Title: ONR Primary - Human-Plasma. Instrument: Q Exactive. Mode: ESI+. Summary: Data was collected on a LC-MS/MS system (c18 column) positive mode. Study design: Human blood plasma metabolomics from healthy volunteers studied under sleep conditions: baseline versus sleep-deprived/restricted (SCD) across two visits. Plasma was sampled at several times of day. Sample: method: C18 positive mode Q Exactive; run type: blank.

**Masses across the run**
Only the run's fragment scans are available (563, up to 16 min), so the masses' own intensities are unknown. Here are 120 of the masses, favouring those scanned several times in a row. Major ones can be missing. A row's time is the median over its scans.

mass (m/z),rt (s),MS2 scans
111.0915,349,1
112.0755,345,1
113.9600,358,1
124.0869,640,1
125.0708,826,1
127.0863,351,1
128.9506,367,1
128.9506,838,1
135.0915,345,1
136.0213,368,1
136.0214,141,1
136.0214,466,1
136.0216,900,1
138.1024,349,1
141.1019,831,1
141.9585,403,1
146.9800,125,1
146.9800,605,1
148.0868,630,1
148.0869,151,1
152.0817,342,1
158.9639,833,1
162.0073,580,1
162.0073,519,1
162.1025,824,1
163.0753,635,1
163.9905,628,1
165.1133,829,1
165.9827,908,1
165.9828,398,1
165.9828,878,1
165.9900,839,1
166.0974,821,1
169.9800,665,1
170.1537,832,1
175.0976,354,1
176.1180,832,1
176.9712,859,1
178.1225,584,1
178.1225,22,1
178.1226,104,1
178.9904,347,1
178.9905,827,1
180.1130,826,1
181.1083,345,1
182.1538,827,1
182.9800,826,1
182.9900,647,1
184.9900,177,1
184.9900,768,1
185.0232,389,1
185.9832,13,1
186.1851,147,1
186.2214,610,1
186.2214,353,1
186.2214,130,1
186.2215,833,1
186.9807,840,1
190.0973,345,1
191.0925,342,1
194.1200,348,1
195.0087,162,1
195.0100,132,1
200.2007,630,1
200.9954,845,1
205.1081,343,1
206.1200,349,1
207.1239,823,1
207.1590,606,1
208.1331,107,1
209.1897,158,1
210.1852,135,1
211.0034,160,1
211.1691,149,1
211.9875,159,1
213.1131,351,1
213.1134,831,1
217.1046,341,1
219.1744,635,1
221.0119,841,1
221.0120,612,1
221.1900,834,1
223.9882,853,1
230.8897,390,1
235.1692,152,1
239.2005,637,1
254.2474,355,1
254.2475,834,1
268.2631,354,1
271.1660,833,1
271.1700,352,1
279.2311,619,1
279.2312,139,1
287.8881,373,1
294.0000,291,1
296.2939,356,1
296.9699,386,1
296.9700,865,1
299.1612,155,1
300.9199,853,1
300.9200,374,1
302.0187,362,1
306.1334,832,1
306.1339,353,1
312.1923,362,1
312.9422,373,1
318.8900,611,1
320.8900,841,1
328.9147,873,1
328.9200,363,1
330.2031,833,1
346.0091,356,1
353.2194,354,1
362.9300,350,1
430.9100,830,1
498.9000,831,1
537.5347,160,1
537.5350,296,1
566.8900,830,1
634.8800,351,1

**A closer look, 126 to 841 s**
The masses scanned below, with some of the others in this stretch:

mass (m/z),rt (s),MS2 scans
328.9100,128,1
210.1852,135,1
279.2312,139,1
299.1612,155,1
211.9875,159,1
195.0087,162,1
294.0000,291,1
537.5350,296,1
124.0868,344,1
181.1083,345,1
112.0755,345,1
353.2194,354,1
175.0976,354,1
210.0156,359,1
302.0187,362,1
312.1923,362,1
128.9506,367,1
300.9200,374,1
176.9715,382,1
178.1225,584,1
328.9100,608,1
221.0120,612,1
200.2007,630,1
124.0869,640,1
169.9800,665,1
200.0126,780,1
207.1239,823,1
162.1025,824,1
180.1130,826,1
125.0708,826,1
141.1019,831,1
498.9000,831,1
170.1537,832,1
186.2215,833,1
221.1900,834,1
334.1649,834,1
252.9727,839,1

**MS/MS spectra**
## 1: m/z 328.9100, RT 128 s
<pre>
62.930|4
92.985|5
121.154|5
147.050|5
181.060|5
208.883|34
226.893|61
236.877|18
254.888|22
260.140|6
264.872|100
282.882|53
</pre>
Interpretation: Reads as inorganic or metal-containing ion. (p = 0.80)

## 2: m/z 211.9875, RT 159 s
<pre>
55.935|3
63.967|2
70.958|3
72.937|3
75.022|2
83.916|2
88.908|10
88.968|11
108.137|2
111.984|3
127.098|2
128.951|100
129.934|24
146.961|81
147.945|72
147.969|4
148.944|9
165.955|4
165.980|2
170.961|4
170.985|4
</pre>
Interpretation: Reads as inorganic or metal-containing ion. (p = 0.65)

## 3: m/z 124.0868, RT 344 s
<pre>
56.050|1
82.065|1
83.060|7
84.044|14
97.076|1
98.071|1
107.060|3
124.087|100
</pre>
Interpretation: Composition C6H10N3+; not identified further.

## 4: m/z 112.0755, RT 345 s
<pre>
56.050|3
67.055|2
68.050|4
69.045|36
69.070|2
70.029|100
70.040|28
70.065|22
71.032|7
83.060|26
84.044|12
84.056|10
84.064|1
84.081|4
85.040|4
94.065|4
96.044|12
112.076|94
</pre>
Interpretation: Ion C6H10NO+, likely [M+H]+ of C6H9NO; structure open. (p = 0.78).
Peak assignments: m/z 70.029 C3H4NO+ loss of C3H6; m/z 70.065 C4H8N+ loss of C2H2O; m/z 84.044 C4H6NO+ loss of C2H4; m/z 94.065 C6H8N+ loss of H2O; m/z 96.044 C5H6NO+ loss of CH4; m/z 112.076 precursor

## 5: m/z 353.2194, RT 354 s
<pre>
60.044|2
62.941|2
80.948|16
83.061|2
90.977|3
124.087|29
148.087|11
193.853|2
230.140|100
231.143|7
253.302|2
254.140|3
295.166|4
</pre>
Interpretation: No confident match or formula.

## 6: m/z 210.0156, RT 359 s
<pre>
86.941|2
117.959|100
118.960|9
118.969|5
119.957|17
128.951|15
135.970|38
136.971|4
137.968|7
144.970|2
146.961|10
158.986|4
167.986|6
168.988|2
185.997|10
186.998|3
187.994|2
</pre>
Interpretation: Reads as inorganic or metal-containing ion. (p = 0.80)

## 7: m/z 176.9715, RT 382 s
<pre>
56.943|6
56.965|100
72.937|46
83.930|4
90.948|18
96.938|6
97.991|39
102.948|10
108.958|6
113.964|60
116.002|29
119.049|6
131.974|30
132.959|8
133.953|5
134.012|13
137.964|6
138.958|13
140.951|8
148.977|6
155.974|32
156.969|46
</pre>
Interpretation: Reads as inorganic or metal-containing ion. (p = 0.80)

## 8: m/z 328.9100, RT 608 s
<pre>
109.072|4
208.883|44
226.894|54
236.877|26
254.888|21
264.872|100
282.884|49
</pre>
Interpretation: Reads as inorganic or metal-containing ion. (p = 0.80)

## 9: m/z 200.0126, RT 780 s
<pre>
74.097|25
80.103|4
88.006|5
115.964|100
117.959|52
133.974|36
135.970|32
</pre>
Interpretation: Reads as inorganic or metal-containing ion. (p = 0.80)

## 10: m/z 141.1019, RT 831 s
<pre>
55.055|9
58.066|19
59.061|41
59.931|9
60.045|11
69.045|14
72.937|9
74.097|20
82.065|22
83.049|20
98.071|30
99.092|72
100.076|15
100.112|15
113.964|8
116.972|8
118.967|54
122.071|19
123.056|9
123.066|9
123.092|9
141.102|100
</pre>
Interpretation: Ion C7H13N2O+, likely [M+H]+ of C7H12N2O; structure open. (p = 0.89).
Peak assignments: m/z 55.055 C4H7+ loss of C3H6N2O; m/z 58.066 C3H8N+ loss of C4H5NO; m/z 59.061 C2H7N2+ loss of C5H6O; m/z 60.045 C2H6NO+ loss of C5H7N; m/z 69.045 C3H5N2+ loss of C4H8O; m/z 74.097 C4H12N+ loss of C3HNO; m/z 82.065 C5H8N+ loss of C2H5NO; m/z 83.049 C5H7O+ loss of C2H6N2; m/z 99.092 C5H11N2+ loss of C2H2O; m/z 100.076 C5H10NO+ loss of C2H3N; m/z 123.092 C7H11N2+ loss of H2O; m/z 141.102 precursor

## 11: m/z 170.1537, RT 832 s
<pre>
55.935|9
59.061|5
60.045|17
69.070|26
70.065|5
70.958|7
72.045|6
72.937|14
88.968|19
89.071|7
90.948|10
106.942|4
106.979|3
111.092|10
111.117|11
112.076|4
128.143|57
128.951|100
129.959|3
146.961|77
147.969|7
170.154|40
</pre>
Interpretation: Best ion formula, uncertain: C10H20NO+. Much of the strong signal is not assigned to this ion.

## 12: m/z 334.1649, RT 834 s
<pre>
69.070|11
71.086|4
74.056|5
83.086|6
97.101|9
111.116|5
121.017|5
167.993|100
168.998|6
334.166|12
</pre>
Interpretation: Ion C19H28NS2+, likely [M+H]+ of C19H27NS2; structure open. (p = 0.85). Class: Benzothiazoles.
Peak assignments: m/z 69.070 C5H9+; m/z 71.086 C5H11+; m/z 83.086 C6H11+; m/z 97.101 C7H13+; m/z 111.116 C8H15+; m/z 167.993 C7H6NS2+; m/z 334.166 precursor

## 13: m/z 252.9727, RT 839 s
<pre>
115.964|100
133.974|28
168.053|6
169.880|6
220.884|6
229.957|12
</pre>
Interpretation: Reads as inorganic or metal-containing ion. (p = 0.80)

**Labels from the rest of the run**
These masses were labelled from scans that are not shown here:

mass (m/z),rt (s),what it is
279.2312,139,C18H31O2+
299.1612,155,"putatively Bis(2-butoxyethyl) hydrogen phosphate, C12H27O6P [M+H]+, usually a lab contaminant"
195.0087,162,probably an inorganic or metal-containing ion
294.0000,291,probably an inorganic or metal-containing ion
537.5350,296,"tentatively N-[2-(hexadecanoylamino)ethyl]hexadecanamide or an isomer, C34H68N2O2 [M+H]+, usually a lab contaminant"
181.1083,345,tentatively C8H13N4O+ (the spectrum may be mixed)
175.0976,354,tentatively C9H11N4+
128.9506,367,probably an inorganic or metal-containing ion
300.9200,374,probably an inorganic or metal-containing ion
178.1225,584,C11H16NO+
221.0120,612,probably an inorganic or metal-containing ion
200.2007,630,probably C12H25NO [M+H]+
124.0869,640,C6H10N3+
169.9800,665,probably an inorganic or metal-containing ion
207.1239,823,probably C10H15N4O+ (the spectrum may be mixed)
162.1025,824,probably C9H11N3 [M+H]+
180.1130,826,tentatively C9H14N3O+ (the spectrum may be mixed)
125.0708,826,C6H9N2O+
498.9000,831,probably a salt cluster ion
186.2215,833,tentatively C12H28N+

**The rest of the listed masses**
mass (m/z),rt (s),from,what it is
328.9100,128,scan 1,probably an inorganic or metal-containing ion
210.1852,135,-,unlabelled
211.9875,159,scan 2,probably an inorganic or metal-containing ion
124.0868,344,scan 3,probably C6H10N3+
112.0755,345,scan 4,probably C6H9NO [M+H]+
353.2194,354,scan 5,unlabelled
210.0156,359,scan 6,probably an inorganic or metal-containing ion
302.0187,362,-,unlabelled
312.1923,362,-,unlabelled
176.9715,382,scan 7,probably an inorganic or metal-containing ion
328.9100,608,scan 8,probably an inorganic or metal-containing ion
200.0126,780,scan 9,probably an inorganic or metal-containing ion
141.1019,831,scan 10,probably C7H12N2O [M+H]+
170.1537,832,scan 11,tentatively C10H20NO+ (the spectrum may be mixed)
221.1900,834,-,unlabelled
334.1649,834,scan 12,probably C19H27NS2 [M+H]+
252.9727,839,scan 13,probably an inorganic or metal-containing ion